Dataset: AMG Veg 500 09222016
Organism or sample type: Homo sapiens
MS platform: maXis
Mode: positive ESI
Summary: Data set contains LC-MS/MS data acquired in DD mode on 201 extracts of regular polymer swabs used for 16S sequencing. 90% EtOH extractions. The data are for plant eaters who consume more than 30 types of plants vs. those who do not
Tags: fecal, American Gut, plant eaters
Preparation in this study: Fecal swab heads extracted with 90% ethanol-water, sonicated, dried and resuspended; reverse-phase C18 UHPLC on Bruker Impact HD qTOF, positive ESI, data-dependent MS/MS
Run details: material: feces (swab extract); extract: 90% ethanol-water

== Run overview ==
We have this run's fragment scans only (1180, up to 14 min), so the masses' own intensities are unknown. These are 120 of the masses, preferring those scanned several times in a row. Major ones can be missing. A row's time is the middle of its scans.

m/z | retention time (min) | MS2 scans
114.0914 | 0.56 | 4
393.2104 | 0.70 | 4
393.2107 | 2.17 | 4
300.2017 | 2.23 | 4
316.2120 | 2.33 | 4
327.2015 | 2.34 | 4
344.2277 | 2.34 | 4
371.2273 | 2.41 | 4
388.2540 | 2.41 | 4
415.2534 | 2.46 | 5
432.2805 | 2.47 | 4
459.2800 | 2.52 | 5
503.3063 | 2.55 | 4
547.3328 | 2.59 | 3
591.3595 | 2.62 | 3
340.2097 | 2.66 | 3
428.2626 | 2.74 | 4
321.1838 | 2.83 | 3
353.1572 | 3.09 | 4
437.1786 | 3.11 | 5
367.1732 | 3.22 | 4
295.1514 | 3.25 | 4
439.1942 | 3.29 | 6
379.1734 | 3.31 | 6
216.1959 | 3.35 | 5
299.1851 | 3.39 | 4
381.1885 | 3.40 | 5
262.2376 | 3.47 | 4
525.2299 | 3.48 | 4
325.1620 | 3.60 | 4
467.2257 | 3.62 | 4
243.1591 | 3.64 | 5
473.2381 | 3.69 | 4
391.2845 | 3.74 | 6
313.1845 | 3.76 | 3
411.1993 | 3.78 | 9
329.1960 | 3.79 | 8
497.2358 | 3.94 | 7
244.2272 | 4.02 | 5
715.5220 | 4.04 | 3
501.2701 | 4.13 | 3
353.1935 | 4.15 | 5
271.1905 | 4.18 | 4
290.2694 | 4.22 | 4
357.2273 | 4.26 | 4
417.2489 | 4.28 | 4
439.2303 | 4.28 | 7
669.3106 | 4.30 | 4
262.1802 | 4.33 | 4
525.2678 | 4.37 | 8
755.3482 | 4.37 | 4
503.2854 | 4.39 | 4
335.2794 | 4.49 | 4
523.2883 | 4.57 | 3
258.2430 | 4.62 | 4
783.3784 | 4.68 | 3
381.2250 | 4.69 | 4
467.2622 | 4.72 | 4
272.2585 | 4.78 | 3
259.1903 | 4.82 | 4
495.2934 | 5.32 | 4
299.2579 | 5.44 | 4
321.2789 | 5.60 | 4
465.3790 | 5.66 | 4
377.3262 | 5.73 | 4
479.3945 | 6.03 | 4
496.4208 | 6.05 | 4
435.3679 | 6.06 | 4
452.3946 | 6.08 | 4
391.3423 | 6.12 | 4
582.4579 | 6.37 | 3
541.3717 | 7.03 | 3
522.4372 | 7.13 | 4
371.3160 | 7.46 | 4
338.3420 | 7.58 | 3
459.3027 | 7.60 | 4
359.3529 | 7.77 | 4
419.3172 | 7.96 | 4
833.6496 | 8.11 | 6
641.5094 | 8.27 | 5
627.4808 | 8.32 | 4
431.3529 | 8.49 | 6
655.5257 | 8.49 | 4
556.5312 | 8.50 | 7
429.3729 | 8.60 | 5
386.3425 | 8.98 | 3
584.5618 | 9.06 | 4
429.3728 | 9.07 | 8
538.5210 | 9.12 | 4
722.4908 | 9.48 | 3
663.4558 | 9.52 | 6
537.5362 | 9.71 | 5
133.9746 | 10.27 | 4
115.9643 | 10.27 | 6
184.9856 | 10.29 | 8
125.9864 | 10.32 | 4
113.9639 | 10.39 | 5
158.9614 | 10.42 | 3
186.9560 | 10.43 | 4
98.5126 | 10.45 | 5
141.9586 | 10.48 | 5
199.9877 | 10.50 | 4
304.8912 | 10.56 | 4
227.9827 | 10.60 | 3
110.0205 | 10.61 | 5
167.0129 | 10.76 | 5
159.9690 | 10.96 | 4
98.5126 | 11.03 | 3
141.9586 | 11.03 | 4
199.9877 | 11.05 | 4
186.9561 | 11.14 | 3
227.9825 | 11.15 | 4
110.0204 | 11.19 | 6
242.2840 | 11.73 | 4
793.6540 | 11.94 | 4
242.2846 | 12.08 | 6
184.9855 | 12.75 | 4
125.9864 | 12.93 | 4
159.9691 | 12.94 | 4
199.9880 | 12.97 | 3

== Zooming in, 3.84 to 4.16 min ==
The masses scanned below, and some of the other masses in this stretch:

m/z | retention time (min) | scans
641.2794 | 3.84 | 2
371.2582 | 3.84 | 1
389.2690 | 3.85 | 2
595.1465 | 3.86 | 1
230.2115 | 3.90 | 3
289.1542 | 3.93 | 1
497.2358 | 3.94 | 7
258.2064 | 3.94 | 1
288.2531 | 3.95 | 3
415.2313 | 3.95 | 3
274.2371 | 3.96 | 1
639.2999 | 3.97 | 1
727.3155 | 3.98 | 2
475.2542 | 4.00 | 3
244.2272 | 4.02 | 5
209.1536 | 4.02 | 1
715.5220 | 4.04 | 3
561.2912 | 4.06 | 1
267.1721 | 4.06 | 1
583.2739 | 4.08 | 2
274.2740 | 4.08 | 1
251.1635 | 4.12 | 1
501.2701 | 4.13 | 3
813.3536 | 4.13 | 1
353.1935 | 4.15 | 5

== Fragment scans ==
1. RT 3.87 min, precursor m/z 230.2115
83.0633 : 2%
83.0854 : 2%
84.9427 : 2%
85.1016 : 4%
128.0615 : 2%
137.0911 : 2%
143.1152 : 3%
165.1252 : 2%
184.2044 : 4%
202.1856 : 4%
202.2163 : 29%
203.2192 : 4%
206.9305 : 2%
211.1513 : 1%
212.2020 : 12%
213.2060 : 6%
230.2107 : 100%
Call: Likely formula C13H27NO2 ([M+H]+, ion C13H28NO2+). A better scan would help confirm this.
Peaks: 83.0854 C6H11+ | 85.1016 C6H13+ | 202.2163 C12H28NO+ | 212.2020 C13H26NO+ | 230.2107 C13H28NO2+ (precursor)

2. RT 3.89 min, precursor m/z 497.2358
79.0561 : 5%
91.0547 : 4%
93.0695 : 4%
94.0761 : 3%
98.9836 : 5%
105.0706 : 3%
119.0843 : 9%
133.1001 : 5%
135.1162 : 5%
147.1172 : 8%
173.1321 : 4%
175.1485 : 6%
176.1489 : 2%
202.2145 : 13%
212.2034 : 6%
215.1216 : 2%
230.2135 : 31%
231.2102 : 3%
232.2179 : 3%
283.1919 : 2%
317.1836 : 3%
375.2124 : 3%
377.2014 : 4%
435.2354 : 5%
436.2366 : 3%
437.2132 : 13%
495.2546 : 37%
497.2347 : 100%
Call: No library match. No formula scored well. Neutral losses: C2H4O2 to 437.2132, C12H20O10 to 173.1321. Low-mass fragments fit 173.1321 C13H17+, 147.1172 C11H15+, 135.1162 C10H15+, 105.0706 C8H9+, 93.0695 C7H9+, 91.0547 C7H7+.

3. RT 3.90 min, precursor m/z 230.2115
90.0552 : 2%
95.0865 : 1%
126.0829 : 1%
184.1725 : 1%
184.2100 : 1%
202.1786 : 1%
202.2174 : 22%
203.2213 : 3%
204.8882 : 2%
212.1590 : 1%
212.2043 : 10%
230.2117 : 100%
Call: Likely formula C13H27NO2 ([M+H]+, ion C13H28NO2+). A better scan would help confirm this.
Peaks: 90.0552 C3H8NO2+ | 202.2174 C12H28NO+ | 230.2117 C13H28NO2+ (precursor)

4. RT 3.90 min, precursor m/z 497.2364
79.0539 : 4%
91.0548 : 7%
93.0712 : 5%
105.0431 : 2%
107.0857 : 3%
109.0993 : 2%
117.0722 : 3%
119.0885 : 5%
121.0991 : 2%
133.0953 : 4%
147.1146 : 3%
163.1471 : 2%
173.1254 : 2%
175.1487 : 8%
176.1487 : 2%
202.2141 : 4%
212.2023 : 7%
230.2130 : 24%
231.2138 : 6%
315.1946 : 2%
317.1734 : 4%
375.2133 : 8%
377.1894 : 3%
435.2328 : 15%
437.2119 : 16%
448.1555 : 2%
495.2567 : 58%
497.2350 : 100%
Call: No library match. No formula scored well. Low-mass fragments fit 107.0857 C8H11+, 91.0548 C7H7+, 79.0539 C6H7+.

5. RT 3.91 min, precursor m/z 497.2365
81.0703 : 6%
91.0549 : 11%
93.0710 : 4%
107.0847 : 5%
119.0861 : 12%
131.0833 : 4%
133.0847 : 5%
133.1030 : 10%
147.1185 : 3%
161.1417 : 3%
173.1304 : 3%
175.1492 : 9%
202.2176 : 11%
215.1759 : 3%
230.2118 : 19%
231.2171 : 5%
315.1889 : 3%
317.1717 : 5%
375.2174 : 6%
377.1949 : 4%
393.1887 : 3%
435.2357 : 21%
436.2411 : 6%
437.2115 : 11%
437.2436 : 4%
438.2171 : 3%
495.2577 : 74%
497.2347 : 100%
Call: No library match. No formula scored well. Low-mass fragments fit 119.0861 C9H11+, 91.0549 C7H7+, 81.0703 C6H9+.

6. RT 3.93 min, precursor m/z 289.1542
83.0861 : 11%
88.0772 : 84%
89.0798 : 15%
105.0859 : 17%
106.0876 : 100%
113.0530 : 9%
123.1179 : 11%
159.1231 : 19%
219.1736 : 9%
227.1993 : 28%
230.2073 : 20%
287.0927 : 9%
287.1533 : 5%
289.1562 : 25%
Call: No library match. No formula scored well. Low-mass fragments fit 123.1179 C9H15+, 83.0861 C6H11+.

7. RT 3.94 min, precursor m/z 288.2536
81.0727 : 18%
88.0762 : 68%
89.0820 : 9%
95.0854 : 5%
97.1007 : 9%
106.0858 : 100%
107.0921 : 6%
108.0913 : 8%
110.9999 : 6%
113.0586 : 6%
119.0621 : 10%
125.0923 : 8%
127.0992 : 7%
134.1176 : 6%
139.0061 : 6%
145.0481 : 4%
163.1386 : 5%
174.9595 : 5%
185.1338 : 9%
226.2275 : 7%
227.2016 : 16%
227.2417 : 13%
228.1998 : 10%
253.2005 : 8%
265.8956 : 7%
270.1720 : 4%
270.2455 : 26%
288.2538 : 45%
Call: [M+H]+ of C16H33NO3; a weak lead is Lauryl diethanolamide, CCCCCCCCCCCC(=O)N(CCO)CCO or something close to it. Likely class: Fatty Acyls.
Peaks: 88.0762 C4H10NO+ | 95.0854 C7H11+ | 97.1007 C7H13+ | 106.0858 C4H12NO2+ | 134.1176 C6H16NO2+ | 227.2016 C14H27O2+ | 288.2538 C16H34NO3+ (precursor)

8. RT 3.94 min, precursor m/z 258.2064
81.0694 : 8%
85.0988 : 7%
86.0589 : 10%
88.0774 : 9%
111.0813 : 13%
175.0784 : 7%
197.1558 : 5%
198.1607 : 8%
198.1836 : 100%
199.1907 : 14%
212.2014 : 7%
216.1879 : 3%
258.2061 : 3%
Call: Composition C14H28NO3+; not identified further.

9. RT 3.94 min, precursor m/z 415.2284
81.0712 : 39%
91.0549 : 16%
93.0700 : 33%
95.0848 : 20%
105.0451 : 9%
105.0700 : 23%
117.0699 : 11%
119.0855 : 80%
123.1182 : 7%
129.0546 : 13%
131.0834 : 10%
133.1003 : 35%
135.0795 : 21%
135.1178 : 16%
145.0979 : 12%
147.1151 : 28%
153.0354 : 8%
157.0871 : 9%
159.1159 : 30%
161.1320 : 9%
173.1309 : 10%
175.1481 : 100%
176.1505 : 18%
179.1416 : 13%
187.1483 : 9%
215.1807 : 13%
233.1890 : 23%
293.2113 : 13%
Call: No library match. No formula scored well. Low-mass fragments fit 161.1320 C12H17+, 135.1178 C10H15+, 119.0855 C9H11+, 117.0699 C9H9+, 105.0700 C8H9+, 105.0451 C6H5N2+, 95.0848 C7H11+, 93.0700 C7H9+, 91.0549 C7H7+. Possible markers: 91.0549 (benzyl or tropylium).

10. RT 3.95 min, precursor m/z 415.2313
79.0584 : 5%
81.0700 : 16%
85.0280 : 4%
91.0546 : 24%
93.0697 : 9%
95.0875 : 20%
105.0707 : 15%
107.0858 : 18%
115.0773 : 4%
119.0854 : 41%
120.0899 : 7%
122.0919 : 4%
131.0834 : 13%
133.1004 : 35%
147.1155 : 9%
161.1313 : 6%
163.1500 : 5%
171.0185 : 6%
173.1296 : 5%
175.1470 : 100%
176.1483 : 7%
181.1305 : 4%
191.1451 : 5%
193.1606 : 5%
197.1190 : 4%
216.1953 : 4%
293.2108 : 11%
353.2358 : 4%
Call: Tentative composition C21H35O8+. A better scan would help confirm this.
Peaks: 81.0700 C6H9+ | 91.0546 C7H7+ | 93.0697 C7H9+ | 105.0707 C8H9+ | 107.0858 C8H11+ | 119.0854 C9H11+ | 133.1004 C10H13+ | 293.2108 C18H29O3+

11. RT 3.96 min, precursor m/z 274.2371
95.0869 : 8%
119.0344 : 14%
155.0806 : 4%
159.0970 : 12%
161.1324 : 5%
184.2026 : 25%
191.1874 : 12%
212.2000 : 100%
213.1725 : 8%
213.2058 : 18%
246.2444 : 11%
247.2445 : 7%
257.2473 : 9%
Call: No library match. Ranked ion formulas (unconfirmed): C15H32NO3+ 0.36.

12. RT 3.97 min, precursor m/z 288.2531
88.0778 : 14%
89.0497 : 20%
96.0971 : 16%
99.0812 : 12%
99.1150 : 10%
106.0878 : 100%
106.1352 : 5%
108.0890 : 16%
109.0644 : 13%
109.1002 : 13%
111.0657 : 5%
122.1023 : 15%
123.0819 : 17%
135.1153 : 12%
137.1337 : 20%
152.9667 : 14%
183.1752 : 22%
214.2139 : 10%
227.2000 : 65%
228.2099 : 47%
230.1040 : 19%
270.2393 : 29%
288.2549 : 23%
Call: Composition C16H34NO3+; not identified further.

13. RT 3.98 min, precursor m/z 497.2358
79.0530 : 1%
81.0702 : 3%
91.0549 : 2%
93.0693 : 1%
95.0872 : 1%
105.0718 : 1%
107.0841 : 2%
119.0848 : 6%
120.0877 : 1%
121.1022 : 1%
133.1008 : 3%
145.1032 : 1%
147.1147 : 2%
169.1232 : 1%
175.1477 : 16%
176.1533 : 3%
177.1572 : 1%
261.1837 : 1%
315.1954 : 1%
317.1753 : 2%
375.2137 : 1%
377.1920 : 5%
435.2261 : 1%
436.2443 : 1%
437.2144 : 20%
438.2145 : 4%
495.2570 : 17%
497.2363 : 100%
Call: Tentative composition C23H38NaO10+.
Peaks: 81.0702 C6H9+ | 91.0549 C7H7+ | 93.0693 C7H9+ | 119.0848 C9H11+ | 133.1008 C10H13+ | 175.1477 C13H19+ | 375.2137 C20H32NaO5+ | 377.1920 C19H30NaO6+ | 437.2144 C21H34NaO8+ | 497.2363 C23H38NaO10+ (precursor)

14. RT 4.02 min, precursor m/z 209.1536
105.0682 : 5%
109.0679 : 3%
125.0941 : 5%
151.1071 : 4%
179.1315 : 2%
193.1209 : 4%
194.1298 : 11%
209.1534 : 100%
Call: Tentative composition C13H21O2+.

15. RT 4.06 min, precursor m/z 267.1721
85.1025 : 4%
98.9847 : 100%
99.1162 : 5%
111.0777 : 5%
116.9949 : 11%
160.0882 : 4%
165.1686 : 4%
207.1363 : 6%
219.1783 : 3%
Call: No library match. Ranked ion formulas (unconfirmed): C12H28O4P+ 0.39. Low-mass fragments fit 99.1162 C7H15+.

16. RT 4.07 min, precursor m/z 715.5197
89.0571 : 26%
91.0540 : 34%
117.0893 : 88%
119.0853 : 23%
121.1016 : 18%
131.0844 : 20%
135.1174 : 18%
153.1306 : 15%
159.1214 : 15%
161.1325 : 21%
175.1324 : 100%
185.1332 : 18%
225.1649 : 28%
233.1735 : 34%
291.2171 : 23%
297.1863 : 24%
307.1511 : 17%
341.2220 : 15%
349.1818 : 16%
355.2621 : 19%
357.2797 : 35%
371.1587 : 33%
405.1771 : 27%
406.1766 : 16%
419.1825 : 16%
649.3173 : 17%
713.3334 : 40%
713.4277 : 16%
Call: Tentative composition C36H75O13+.

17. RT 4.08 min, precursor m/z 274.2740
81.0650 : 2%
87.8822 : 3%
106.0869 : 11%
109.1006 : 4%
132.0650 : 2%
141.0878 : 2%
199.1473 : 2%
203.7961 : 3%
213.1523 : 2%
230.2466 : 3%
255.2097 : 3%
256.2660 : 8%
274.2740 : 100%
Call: Composition C16H36NO2+; not identified further.

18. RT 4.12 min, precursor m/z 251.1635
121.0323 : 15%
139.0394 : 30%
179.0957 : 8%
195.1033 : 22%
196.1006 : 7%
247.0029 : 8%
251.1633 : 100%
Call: Tentatively Octylparaben, CCCCCCCCOC(=O)c1ccc(O)cc1 (C15H22O3, [M+H]+).

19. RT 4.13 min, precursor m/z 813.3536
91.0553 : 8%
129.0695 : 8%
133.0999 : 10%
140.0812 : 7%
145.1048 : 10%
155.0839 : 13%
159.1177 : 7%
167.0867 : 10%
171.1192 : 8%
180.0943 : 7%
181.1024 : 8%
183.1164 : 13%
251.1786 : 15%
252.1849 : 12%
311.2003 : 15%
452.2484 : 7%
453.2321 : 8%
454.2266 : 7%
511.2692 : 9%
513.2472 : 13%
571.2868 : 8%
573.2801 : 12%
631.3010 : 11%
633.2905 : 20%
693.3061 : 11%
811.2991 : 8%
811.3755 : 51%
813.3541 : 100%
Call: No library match. No formula scored well. Neutral losses: C6H12O6 to 633.2905. Low-mass fragments fit 167.0867 C13H11+, 159.1177 C12H15+, 140.0812 C6H10N3O+, 129.0695 C10H9+, 91.0553 C7H7+. Possible markers: 91.0553 (benzyl or tropylium).

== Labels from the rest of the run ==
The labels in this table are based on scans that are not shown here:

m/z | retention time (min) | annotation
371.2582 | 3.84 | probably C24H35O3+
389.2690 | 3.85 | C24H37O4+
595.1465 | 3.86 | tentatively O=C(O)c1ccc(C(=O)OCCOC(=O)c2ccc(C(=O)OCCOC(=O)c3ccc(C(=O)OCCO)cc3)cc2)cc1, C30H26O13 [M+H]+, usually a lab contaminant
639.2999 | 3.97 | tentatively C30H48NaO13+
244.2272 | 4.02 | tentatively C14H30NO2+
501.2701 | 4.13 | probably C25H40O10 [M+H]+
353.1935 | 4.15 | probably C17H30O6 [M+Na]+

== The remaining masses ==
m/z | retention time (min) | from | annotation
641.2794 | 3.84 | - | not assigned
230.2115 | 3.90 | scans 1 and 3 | probably C13H27NO2 [M+H]+
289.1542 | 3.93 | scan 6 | not assigned
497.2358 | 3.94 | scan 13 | tentatively C23H38NaO10+
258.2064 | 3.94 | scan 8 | probably C14H28NO3+
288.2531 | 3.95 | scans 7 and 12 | tentatively Lauryl diethanolamide or an isomer, C16H33NO3 [M+H]+, usually a lab contaminant
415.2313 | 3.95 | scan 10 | tentatively C21H35O8+
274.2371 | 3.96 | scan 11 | not assigned
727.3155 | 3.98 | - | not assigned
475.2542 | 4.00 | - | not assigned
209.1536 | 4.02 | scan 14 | tentatively C13H21O2+
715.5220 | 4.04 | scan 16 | tentatively C36H75O13+
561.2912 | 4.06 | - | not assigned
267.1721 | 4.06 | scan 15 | not assigned
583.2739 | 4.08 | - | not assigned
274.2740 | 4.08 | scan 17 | probably C16H36NO2+
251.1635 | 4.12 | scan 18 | tentatively Octylparaben, C15H22O3 [M+H]+, usually a lab contaminant
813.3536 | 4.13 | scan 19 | not assigned